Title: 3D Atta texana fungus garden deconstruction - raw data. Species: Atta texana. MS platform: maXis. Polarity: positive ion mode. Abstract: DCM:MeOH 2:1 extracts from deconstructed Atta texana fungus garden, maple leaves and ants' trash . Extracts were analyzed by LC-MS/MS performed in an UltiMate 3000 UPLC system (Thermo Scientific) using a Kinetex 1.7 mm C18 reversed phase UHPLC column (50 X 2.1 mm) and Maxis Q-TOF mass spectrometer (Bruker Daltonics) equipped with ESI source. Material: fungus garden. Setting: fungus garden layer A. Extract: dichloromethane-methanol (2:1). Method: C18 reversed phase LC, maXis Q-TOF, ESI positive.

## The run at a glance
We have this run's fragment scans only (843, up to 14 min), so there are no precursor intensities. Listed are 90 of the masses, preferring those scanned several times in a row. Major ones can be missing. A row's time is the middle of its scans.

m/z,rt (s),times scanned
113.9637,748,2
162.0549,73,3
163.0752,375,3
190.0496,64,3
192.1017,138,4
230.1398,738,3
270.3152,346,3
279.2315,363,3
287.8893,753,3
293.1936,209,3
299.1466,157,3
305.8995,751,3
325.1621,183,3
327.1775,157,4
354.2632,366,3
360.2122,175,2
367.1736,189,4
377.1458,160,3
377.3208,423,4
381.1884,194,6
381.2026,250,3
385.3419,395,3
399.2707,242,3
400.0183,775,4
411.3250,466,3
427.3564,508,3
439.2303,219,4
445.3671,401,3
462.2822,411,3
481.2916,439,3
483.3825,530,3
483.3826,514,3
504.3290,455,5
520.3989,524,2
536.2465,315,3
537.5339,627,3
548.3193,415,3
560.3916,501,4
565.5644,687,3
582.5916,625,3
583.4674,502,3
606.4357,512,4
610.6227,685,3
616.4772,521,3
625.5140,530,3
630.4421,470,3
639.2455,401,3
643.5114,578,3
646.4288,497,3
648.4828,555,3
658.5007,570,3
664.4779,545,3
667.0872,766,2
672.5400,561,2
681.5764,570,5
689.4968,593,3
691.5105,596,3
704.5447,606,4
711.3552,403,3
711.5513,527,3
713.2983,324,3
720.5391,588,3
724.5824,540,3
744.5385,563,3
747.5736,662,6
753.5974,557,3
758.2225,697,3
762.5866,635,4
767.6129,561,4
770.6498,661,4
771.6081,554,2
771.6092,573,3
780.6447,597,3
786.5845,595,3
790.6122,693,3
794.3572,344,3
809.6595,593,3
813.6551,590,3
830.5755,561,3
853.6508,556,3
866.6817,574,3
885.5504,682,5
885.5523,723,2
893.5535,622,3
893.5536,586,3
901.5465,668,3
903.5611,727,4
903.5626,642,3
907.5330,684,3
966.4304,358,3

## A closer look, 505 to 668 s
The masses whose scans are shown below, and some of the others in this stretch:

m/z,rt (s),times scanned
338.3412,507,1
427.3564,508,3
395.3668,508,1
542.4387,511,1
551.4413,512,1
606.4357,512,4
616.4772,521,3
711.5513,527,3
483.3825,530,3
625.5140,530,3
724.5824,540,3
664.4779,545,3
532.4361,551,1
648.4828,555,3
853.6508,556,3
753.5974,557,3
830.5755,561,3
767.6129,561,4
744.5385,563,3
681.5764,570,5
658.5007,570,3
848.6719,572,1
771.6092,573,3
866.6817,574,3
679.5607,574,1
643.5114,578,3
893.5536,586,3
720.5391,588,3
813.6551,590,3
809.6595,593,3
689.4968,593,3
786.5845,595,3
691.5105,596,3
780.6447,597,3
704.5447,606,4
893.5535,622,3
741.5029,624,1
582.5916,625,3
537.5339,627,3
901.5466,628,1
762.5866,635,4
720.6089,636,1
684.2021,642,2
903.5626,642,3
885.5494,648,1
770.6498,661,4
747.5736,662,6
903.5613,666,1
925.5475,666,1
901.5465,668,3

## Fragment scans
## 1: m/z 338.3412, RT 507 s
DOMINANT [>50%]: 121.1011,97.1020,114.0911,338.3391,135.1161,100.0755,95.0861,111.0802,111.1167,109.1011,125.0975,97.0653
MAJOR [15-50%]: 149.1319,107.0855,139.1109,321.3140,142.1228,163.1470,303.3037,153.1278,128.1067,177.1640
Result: Losses from the precursor: NH3 to 321.3140, H2O + NH3 to 303.3037. Low-mass fragments fit 153.1278 C10H17O+, 142.1228 C8H16NO+, 135.1161 C10H15+, 121.1011 C9H13+, 114.0911 C6H12NO+, 111.1167 C8H15+, 111.0802 C7H11O+, 109.1011 C8H13+, 107.0855 C8H11+, 100.0755 C5H10NO+, 97.0653 C6H9O+, 95.0861 C7H11+.

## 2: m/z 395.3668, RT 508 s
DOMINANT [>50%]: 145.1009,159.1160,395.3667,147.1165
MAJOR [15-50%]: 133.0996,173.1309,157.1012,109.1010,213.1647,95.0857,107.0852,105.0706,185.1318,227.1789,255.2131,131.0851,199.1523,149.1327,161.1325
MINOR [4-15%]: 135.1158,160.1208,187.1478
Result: Best ion formula, uncertain: C29H47+. Confidence 0.88.
Fragment ions:
  95.0857: C7H11+
  105.0706: C8H9+
  107.0852: C8H11+
  109.1010: C8H13+
  131.0851: C10H11+
  145.1009: C11H13+
  147.1165: C11H15+
  149.1327: C11H17+
  157.1012: C12H13+
  159.1160: C12H15+
  161.1325: C12H17+
  185.1318: C14H17+
  187.1478: C14H19+
  213.1647: C16H21+ loss of C13H26
  227.1789: C17H23+ loss of C12H24
  395.3667: C29H47+ precursor
Ranked candidates:
  Ikshusterol, CCC(CCC(C)C1CCC2C3C(O)C=C4CC(O)CCC4(C)C3CCC12C)C(C)C as [M+H-2H2O]+ 19%
  Stigmast-4-ene-3,6-diol, CCC(CCC(C)C1CCC2C3CC(O)C4=CC(O)CCC4(C)C3CCC12C)C(C)C as [M+H-2H2O]+ 4%
  CCC(CCC(C)C1CCC2C3C=CC4=CC=CCC4(C)C3CCC12C)C(C)C as [M+H]+ 4%
  something else 73%

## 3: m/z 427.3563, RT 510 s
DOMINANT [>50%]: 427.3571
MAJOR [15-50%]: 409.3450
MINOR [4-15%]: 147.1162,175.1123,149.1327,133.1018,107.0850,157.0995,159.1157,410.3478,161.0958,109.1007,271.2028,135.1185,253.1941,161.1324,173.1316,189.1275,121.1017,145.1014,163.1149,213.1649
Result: C29H47O2+; most likely C29H46O2 as [M+H]+. No structure assigned. Confidence 0.77.
Fragment ions:
  107.0850: C8H11+
  109.1007: C8H13+
  121.1017: C9H13+
  133.1018: C10H13+
  145.1014: C11H13+
  147.1162: C11H15+
  149.1327: C11H17+
  161.0958: C11H13O+
  161.1324: C12H17+
  173.1316: C13H17+
  175.1123: C12H15O+
  189.1275: C13H17O+
  253.1941: C19H25+ loss of C10H22O2
  409.3450: C29H45O+ loss of H2O
  427.3571: C29H47O2+ precursor

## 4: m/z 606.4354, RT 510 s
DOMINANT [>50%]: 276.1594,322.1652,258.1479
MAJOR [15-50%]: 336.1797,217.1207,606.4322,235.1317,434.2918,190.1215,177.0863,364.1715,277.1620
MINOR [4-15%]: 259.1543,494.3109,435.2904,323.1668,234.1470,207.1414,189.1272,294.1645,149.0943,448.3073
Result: Best ion formula, uncertain: C35H60NO7+. A better scan would help confirm this. Confidence 0.75.
Fragment ions:
  189.1272: C13H17O+
  258.1479: C16H20NO2+
  259.1543: C13H23O5+
  276.1594: C16H22NO3+
  322.1652: C17H24NO5+
  336.1797: C18H26NO5+
  434.2918: C25H40NO5+ loss of C10H20O2
  448.3073: C26H42NO5+ loss of C9H18O2
  494.3109: C27H44NO7+ loss of C8H16
  606.4322: C35H60NO7+ precursor

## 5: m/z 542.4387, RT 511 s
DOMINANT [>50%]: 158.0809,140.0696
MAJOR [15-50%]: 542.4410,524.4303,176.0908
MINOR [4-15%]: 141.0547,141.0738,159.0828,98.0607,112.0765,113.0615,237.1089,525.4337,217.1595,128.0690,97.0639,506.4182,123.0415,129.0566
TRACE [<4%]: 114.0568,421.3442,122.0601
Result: Losses from the precursor: H2O to 524.4303. Low-mass fragments fit 158.0809 C7H12NO3+, 141.0547 C7H9O3+, 98.0607 C5H8NO+.

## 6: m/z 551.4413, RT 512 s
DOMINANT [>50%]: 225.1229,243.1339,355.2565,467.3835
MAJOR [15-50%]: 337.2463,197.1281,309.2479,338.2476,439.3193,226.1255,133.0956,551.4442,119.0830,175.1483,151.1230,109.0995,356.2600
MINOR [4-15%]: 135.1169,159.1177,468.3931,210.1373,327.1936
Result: Best ion formula, uncertain: C32H59N2O5+. Confidence 0.78.
Fragment ions:
  135.1169: C10H15+
  151.1230: C9H15N2+
  159.1177: C12H15+
  175.1483: C13H19+
  197.1281: C10H17N2O2+
  225.1229: C11H17N2O3+
  243.1339: C11H19N2O4+
  467.3835: C27H51N2O4+ loss of C5H8O
  551.4442: C32H59N2O5+ precursor

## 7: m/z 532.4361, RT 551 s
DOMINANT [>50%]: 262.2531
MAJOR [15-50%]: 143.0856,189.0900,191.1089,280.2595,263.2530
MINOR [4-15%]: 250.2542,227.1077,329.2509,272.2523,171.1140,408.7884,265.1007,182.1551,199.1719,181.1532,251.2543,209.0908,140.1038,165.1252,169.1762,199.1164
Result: Best ion formula, uncertain: C33H58NO4+. Confidence 0.81.
Fragment ions:
  143.0856: C11H11+
  262.2531: C18H32N+

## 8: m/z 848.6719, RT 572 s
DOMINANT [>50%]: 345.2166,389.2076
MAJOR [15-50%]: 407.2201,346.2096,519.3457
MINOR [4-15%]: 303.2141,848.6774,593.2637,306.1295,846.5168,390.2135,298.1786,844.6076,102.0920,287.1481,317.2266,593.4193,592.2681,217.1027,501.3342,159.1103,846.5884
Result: Low-mass fragments fit 102.0920 C5H12NO+.

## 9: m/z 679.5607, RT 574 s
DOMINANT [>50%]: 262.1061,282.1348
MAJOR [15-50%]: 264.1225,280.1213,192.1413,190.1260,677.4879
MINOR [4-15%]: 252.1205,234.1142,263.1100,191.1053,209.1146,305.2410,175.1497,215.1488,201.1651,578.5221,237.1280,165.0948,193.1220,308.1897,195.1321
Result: Unknown.

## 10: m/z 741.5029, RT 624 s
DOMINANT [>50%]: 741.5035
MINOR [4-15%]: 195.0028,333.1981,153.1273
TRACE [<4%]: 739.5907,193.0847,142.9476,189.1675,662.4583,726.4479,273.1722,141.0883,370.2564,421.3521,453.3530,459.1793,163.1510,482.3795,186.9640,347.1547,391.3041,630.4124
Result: Best ion formula, uncertain: C39H75NaO9P+.

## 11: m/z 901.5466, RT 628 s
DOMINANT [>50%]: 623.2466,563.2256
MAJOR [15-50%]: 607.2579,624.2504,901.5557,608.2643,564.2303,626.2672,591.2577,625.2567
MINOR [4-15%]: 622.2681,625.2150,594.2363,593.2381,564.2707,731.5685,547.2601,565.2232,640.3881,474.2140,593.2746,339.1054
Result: Best ion formula, uncertain: C55H73N4O7+. A better scan would help confirm this.

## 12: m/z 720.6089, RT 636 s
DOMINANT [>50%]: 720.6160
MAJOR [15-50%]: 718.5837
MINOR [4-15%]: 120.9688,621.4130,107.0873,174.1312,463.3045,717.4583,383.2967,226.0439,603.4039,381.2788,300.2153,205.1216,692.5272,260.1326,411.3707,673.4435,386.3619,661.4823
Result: Best ion formula, uncertain: C44H82NO6+. A better scan would help confirm this.

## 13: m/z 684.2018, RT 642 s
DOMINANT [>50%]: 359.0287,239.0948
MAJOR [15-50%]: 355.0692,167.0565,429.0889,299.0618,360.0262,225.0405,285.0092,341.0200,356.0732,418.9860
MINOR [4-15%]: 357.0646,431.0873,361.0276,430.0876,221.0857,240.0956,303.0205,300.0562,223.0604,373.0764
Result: Likely siloxane background ion. Confidence 0.95.

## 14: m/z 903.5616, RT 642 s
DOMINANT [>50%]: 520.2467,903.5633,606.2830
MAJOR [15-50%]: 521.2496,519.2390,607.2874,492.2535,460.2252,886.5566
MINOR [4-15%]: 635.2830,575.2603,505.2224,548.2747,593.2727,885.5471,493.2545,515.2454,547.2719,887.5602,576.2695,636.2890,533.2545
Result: C55H75N4O7+; most likely C55H74N4O7 as [M+H]+. No structure assigned. A better scan would help confirm this. Confidence 0.77.
Fragment ions:
  492.2535: C33H34NO3+
  548.2747: C31H38N3O6+
  575.2603: C32H37N3O7+•
  576.2695: C32H38N3O7+
  606.2830: C38H40NO6+
  886.5566: C55H74N4O6+•
  903.5633: C55H75N4O7+ precursor

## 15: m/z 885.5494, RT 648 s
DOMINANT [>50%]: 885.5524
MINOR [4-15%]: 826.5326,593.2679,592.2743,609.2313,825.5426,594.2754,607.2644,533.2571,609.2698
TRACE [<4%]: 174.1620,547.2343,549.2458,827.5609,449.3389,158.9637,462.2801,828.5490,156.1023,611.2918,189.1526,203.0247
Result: Best ion formula, uncertain: C55H73N4O6+. Confidence 0.58.
Fragment ions:
  156.1023: C8H14NO2+
  449.3389: C26H45N2O4+
  462.2801: C33H36NO+
  533.2571: C35H35NO4+•
  547.2343: C33H31N4O4+
  594.2754: C41H38O4+•
  609.2698: C35H37N4O6+
  611.2918: C40H39N2O4+
  825.5426: C54H71N3O4+•
  827.5609: C54H73N3O4+•
  885.5524: C55H73N4O6+ precursor
Ranked candidates for C55H72N4O6 [M+H]+:
  CCC1c2cc3[nH]c4c(c3C)C(=O)C(C(=O)OC)=c4c3nc(cc4[nH]c(cc(n2)C1C)c(=C(C)O)c4C)C(C)C3CCC(=O)OCC=C(C)CCCC(C)CCC=C(C)CCC=C(C)C 10%
  Pheophytin-b, C=Cc1c(C)c2cc3nc(c4c5[nH]c(cc6nc(cc1[nH]2)C(C=O)=C6CC)c(C)c5C(=O)C4C(=O)OC)C(CCC(=O)OCC=C(C)CCCC(C)CCCC(C)CCCC(C)C)C3C 9%
  CCC1=C(C)c2cc3[nH]c(cc4nc(c5c6[nH]c(cc1n2)c(C)c6C(O)=C5C(=O)OC)C(CCC(=O)OCC=C(C)CCCC(C)CCCC(C)CCCC(C)C)=C4C)c(C)c3C(C)=O 6%
  CC=C1c2cc3[nH]c4c(c3C)C(=O)C(C(=O)OC)=c4c3nc(cc4[nH]c(cc(n2)C1C)c(=C(C)O)c4C)C(C)C3CCC(=O)OCC=C(C)CCCC(C)CCCC(C)CCC=C(C)C 6%
  C=CC1=C(C)c2cc3[nH]c(c4c5nc(cc6[nH]c(cc1n2)c(C=O)c6CC)C(C)=C5C(=O)C4C(=O)OC)C(CCC(=O)OCC=C(C)CCCC(C)CCCC(C)CCCC(C)C)C3C 3%
  something else 66%

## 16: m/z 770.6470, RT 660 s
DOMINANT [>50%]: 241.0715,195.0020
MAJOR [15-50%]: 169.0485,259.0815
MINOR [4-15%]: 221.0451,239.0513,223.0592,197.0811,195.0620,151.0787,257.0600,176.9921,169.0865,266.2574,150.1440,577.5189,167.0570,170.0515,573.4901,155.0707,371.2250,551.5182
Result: Low-mass fragments fit 169.0865 C9H13O3+, 155.0707 C8H11O3+.

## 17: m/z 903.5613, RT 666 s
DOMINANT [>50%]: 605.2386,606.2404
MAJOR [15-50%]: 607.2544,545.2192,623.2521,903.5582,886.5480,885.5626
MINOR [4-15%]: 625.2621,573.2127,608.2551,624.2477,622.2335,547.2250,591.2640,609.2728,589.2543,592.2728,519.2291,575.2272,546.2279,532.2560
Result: Best ion formula, uncertain: C55H75N4O7+. Confidence 0.51.
Fragment ions:
  519.2291: C33H31N2O4+
  545.2192: C33H29N4O4+
  546.2279: C35H32NO5+
  573.2127: C36H31NO6+•
  575.2272: C34H31N4O5+
  605.2386: C35H33N4O6+
  607.2544: C35H35N4O6+
  609.2728: C35H37N4O6+
  623.2521: C35H35N4O7+
  903.5582: C55H75N4O7+ precursor
Ranked candidates for C55H74N4O7 [M+H]+:
  C=Cc1c(C)c2cc3nc(c4c5[nH]c(cc6nc(cc1[nH]2)C(C=O)=C6CC)c(C)c5C(=O)C4(O)C(=O)OC)C(CCC(=O)OCCC(C)CCCC(C)CCCC(C)CCCC(C)C)C3C (in silico) 10%
  something else 90%

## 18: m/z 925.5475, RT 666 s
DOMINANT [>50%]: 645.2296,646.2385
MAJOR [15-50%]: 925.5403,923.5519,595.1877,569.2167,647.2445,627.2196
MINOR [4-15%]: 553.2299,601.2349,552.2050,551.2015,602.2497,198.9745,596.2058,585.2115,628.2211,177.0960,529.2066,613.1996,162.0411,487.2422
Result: Best ion formula, uncertain: C55H74N4NaO7+. Another ion of the same compound would help confirm this. Confidence 0.68.
Fragment ions:
  553.2299: C31H34N2NaO6+
  569.2167: C33H30N4NaO4+
  585.2115: C33H30N4NaO5+
  596.2058: C36H31NNaO6+
  601.2349: C37H33N2O6+
  602.2497: C36H37NNaO6+
  627.2196: C35H32N4NaO6+
  645.2296: C35H34N4NaO7+
  646.2385: C35H35N4NaO7+•
  925.5403: C55H74N4NaO7+ precursor

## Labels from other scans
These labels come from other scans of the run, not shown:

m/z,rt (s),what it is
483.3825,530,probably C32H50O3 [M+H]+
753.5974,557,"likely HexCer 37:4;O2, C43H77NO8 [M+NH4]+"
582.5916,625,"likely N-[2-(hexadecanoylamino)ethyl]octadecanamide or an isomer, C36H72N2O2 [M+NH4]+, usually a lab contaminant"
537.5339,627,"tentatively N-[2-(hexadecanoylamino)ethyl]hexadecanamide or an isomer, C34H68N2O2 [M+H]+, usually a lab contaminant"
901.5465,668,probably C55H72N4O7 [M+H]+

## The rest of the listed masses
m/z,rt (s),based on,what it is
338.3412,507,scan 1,unknown
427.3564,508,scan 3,probably C29H46O2 [M+H]+
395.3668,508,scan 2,tentatively C29H47+
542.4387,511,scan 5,unknown
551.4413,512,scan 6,tentatively C32H59N2O5+
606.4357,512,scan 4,tentatively C35H60NO7+
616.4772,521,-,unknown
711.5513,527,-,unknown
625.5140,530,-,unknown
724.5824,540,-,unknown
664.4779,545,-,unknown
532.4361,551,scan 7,tentatively C33H58NO4+
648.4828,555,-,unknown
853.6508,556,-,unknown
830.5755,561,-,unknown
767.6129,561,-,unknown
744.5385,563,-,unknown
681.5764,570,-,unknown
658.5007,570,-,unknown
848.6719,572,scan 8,unknown
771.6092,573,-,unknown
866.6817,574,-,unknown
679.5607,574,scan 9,unknown
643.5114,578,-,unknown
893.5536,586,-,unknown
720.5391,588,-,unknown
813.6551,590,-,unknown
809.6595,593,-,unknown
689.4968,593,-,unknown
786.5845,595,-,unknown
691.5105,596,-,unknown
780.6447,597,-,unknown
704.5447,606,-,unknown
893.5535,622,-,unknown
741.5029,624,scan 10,tentatively C39H75NaO9P+
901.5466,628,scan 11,tentatively C55H73N4O7+
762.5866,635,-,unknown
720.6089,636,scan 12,tentatively C44H82NO6+
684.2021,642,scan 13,probably a siloxane background ion
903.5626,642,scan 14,probably C55H74N4O7 [M+H]+
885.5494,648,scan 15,tentatively C55H73N4O6+
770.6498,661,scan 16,unknown
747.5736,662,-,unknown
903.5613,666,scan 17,tentatively C55H75N4O7+
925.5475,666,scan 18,tentatively C55H74N4NaO7+